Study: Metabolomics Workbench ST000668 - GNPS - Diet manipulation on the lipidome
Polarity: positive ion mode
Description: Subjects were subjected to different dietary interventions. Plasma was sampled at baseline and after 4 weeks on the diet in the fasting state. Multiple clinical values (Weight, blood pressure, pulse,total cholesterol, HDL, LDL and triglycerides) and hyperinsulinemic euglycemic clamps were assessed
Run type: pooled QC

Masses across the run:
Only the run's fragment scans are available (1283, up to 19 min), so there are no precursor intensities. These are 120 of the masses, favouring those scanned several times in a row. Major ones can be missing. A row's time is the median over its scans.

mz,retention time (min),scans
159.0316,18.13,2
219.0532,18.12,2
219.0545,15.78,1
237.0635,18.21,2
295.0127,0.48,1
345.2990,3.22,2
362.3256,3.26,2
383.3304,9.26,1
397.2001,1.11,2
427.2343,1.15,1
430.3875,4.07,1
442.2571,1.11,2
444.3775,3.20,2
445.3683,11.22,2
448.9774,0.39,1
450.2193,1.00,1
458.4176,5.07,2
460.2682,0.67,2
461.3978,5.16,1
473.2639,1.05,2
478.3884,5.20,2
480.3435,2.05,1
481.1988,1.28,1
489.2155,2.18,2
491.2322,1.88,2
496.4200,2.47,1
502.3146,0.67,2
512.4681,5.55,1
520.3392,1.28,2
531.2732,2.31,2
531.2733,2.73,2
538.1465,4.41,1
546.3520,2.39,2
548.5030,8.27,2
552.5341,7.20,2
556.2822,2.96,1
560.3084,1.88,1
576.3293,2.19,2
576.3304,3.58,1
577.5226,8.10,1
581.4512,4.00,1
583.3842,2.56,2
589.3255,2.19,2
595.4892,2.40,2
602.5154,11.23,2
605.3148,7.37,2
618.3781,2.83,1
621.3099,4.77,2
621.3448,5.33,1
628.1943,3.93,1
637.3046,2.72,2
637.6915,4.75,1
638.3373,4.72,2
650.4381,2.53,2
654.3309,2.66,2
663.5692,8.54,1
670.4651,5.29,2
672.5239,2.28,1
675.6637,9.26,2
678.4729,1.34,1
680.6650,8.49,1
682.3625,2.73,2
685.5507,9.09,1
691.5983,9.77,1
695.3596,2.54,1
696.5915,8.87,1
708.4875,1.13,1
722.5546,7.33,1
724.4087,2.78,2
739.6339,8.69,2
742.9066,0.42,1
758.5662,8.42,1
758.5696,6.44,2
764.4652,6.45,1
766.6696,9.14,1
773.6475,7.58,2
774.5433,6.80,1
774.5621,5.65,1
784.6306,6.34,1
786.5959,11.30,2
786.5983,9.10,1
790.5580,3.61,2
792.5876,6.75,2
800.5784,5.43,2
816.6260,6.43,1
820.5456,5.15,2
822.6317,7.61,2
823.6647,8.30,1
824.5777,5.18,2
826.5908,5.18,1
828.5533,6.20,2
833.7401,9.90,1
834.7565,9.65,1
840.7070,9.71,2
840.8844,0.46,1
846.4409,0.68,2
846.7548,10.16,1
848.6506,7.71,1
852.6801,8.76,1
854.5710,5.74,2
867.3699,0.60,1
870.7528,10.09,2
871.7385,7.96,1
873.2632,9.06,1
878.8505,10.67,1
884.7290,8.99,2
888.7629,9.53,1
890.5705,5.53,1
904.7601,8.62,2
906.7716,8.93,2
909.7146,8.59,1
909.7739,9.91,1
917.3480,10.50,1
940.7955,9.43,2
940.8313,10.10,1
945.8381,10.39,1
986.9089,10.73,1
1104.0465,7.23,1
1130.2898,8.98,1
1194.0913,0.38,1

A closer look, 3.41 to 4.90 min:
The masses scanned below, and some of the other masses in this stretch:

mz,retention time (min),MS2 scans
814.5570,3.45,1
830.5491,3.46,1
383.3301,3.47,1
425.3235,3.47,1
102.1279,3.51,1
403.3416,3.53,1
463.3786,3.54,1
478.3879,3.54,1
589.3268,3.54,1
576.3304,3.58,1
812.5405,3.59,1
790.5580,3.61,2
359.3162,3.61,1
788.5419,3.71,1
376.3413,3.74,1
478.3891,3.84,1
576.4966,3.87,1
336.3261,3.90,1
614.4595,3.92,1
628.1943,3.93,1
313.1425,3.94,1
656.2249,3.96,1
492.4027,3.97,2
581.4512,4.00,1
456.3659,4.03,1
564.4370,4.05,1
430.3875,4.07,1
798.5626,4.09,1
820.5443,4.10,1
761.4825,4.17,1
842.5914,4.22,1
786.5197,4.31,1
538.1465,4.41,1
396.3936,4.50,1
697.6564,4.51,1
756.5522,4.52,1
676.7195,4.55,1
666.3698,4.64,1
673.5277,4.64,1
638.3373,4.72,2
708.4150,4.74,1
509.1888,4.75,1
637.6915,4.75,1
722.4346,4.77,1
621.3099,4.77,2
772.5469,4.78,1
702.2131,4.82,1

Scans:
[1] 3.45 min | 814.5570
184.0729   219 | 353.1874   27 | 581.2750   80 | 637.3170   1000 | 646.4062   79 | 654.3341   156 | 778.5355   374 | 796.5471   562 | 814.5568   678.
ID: Ion formula probably C44H81NO10P+. A better scan would help confirm this.

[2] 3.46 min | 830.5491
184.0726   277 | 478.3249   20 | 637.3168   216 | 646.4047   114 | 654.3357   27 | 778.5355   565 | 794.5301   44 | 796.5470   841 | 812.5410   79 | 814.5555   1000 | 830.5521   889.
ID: Likely formula C44H80NO11P ([M+H]+, ion C44H81NO11P+).

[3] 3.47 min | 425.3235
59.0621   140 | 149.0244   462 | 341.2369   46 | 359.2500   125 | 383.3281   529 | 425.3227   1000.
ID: Ion formula probably C23H46NaO5+. This ion alone may not settle the call.

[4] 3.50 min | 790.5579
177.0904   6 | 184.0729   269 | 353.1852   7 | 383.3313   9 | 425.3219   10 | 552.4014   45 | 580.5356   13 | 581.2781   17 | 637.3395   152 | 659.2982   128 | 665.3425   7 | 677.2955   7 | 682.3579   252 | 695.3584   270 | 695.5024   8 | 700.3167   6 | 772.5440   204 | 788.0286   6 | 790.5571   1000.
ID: Ion formula probably C42H81NO10P+. A better scan would help confirm this.

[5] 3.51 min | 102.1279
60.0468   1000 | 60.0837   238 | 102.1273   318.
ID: Ion formula probably C6H16N+. Much of the strong signal is not assigned to this ion.

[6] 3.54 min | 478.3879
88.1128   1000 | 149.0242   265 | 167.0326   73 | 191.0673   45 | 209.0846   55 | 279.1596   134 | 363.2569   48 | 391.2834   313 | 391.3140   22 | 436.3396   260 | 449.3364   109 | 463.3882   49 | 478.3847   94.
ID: Ion formula probably C29H52NO4+. Estimated probability 0.83.
Fragment ions:
- 88.1128: C5H14N+
- 149.0242: C8H5O3+
- 167.0326: C8H7O4+
- 279.1596: C16H23O4+
- 391.2834: C24H39O4+
- 436.3396: C26H46NO4+
- 478.3847: precursor

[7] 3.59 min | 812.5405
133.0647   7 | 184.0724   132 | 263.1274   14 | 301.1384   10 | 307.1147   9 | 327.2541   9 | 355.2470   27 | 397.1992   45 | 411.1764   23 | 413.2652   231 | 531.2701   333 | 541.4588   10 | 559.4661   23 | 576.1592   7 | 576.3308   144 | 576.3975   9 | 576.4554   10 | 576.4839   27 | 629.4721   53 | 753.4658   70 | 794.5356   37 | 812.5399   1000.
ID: Ion formula probably C42H80NNaO10P+. Estimated probability 0.82. Likely class: Glycerophospholipids. This ion alone may not settle the call.
Fragment ions:
- 263.1274: C15H19O4+
- 753.4658: C39H71NaO10P+
- 794.5356: C42H78NNaO9P+
- 812.5399: precursor

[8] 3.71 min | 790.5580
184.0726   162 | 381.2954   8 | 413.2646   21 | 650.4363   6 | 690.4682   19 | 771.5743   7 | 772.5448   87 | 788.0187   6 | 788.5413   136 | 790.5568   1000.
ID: Ion formula probably C42H81NO10P+. Estimated probability 0.90. Likely class: Glycerophospholipids.
Fragment ions:
- 184.0726: C5H15NO4P+
- 413.2646: C19H42O7P+
- 690.4682: C36H69NO9P+
- 772.5448: C42H79NO9P+
- 790.5568: precursor

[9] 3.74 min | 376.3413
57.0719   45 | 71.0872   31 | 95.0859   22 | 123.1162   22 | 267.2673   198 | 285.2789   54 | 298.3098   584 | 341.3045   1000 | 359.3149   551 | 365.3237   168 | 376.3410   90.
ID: Composition C21H46NO4+; not identified further. Estimated probability 1.00. Likely class: Glycerolipids.
Fragment ions:
- 267.2673: C18H35O+
- 285.2789: C18H37O2+
- 298.3098: C19H40NO+
- 341.3045: C21H41O3+
- 359.3149: C21H43O4+
- 376.3410: precursor

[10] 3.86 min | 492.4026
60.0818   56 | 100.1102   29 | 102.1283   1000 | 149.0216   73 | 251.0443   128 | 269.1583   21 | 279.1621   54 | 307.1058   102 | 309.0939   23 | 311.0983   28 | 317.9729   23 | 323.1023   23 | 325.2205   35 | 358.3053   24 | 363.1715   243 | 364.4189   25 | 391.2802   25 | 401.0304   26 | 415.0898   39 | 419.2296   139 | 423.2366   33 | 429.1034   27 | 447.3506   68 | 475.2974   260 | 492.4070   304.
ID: By mass alone: 102.1283 C6H16N+, 60.0818 C3H10N+. No confident formula. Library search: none.

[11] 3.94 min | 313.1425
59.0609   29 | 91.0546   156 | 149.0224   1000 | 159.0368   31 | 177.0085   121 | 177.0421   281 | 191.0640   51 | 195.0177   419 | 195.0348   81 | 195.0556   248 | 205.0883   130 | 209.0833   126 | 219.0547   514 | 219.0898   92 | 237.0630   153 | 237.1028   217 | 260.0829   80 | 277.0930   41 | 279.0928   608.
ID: [M+H]+ of C19H20O4; probably Benzyl butyl phthalate, CCCCOC(=O)c1ccccc1C(=O)OCc1ccccc1 or a near isomer. Much of the strong signal is not assigned to this ion.

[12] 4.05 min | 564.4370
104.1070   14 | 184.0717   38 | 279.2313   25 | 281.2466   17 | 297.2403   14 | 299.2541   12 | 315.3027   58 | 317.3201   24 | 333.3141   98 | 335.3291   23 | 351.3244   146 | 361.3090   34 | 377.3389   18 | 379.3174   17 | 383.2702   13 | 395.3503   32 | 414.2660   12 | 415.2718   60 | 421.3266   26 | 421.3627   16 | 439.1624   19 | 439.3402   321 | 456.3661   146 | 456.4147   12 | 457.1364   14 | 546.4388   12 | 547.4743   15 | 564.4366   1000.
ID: Candidate ion formulas, none certain: C32H58N3O5+ 0.12. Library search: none.

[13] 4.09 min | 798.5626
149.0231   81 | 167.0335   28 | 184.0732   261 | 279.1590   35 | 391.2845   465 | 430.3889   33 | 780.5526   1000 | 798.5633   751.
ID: Likely formula C44H80NO9P ([M+H]+, ion C44H81NO9P+). Estimated probability 0.91. Likely class: Glycerophospholipids.
Fragment ions:
- 149.0231: C8H5O3+
- 184.0732: C5H15NO4P+
- 391.2845: C24H39O4+
- 780.5526: C44H79NO8P+
- 798.5633: precursor

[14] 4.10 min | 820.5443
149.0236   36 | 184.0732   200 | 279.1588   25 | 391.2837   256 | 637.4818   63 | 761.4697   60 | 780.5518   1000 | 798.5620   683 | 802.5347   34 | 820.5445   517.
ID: Appears at about the same time as scan 13, and together they fit one molecule, C44H80NO9P, as [M+H]+ there and [M+Na]+ here. Probably PC 36:4;O, C44H80NO9P, as [M+Na]+. A better scan would help confirm this. Estimated probability 0.71.
Fragment ions:
- 761.4697: C41H71NaO9P+
- 820.5445: precursor

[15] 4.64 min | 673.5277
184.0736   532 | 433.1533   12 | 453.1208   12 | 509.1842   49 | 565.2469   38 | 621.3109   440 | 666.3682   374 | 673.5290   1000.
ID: sphingomyelin; SM 32:2;O2; C37H73N2O6P; [M+H]+.
Fragment ions:
- 184.0736: C5H15NO4P+
- 673.5290: precursor

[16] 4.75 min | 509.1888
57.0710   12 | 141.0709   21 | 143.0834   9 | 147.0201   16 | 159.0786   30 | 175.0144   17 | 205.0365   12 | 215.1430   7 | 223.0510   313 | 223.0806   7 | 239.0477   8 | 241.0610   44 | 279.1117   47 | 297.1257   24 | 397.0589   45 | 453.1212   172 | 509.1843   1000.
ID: Likely metal adduct ion. Estimated probability 0.66.

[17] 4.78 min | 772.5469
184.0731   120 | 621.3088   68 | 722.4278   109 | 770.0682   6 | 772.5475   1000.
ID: Probably PC 34:3;O, C42H78NO9P, as [M+H]+.

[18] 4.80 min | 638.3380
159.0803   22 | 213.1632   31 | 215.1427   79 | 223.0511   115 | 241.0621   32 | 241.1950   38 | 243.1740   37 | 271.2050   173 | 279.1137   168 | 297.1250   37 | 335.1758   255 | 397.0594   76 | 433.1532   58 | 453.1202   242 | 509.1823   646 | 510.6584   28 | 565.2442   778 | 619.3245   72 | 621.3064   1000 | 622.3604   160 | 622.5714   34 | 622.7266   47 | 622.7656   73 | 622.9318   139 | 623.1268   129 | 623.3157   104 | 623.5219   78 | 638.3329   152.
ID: Ion formula probably C33H54NO7P2+. Estimated probability 0.59.
Structure candidates for C33H50O7P2 [M+NH4]+, most likely first:
- CC(C)(C)c1ccc(OP2OCC3(CO2)COP(=O)(Oc2ccc(C(C)(C)C)cc2C(C)(C)C)OC3)c(C(C)(C)C)c1 (0.39)
- not listed (0.61)
Fragment ions:
- 215.1427: C15H19O+
- 223.0511: C11H12O3P+
- 271.2050: C19H27O+
- 397.0594: C17H19O7P2+
- 433.1532: C19H31O7P2+
- 453.1202: C21H27O7P2+
- 509.1823: C25H35O7P2+
- 565.2442: C29H43O7P2+
- 621.3064: C33H51O7P2+
- 623.3157: C32H51NO7P2+•
- 638.3329: precursor

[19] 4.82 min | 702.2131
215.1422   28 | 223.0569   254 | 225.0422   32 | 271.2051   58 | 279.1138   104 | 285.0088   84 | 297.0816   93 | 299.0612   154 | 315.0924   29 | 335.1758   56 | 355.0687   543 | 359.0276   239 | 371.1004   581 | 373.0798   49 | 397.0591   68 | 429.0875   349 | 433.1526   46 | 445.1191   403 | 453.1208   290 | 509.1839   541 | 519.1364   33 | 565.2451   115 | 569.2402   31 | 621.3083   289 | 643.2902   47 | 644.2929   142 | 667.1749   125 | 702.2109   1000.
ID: Likely siloxane background ion. A better scan would help confirm this. Estimated probability 0.93.

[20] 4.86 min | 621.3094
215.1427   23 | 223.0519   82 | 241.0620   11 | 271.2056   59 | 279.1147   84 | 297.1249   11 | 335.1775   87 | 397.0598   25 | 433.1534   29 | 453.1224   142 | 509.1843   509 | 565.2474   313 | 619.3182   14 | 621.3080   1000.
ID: Likely formula C33H50O7P2 ([M+H]+, ion C33H51O7P2+). Estimated probability 0.94. Likely class: Benzene and substituted derivatives.
Fragment ions:
- 215.1427: C15H19O+
- 223.0519: C11H12O3P+
- 271.2056: C19H27O+
- 397.0598: C17H19O7P2+
- 433.1534: C19H31O7P2+
- 453.1224: C21H27O7P2+
- 509.1843: C25H35O7P2+
- 565.2474: C29H43O7P2+
- 621.3080: precursor

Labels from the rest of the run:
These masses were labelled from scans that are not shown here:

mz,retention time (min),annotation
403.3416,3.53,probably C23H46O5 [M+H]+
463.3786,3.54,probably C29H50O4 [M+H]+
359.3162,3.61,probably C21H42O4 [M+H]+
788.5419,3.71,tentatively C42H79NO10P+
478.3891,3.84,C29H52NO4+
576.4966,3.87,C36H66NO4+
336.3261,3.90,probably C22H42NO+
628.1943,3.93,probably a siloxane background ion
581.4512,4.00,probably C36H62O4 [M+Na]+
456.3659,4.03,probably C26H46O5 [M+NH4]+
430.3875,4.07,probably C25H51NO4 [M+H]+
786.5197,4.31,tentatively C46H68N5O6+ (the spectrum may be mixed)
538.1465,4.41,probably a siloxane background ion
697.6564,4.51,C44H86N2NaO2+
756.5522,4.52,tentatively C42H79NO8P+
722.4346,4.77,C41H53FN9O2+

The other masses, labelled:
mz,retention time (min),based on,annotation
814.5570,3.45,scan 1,tentatively C44H81NO10P+
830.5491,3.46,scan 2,probably C44H80NO11P [M+H]+
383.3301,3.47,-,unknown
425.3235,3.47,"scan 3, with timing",probably [M+Na]+ of the molecule that gives 403.3416 (C23H46O5)
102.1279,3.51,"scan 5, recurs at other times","tentatively C6H16N+ (the spectrum may be mixed) (perhaps background, or a peak's tail)"
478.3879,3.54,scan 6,tentatively C29H52NO4+
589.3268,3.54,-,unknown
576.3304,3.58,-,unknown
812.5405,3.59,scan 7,tentatively C42H80NNaO10P+
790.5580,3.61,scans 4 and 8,tentatively C42H81NO10P+
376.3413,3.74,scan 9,C21H46NO4+
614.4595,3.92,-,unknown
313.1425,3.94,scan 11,"likely Benzyl butyl phthalate or an isomer, C19H20O4 [M+H]+ (the spectrum may be mixed), usually a lab contaminant"
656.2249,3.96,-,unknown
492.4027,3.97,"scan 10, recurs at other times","unknown (perhaps background, or a peak's tail)"
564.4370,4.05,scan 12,unknown
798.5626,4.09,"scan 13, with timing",probably [M+H]+ of the molecule that gives 820.5443 (likely PC 36:4;O)
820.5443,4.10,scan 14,"likely PC 36:4;O, C44H80NO9P [M+Na]+"
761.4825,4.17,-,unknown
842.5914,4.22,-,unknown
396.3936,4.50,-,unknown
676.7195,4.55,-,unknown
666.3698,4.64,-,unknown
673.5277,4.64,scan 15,"SM 32:2;O2, C37H73N2O6P [M+H]+"
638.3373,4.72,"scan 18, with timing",probably [M+NH4]+ of the molecule that gives 621.3099 (C33H50O7P2)
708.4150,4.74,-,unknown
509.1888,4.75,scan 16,probably a metal adduct ion
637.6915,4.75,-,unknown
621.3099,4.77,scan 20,probably C33H50O7P2 [M+H]+
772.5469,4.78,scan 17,"likely PC 34:3;O, C42H78NO9P [M+H]+"
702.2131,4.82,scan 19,probably a siloxane background ion

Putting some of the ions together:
- At 3.53 min, 2 masses probably come from one molecule, C23H46O5: 403.3416 [M+H]+ and 425.3235 [M+Na]+.
- At 4.10 min, 2 masses probably come from one molecule, likely PC 36:4;O (C44H80NO9P): 820.5443 [M+Na]+ and 798.5626 [M+H]+.
- At 4.77 min, 2 masses probably come from one molecule, C33H50O7P2: 621.3099 [M+H]+ and 638.3373 [M+NH4]+.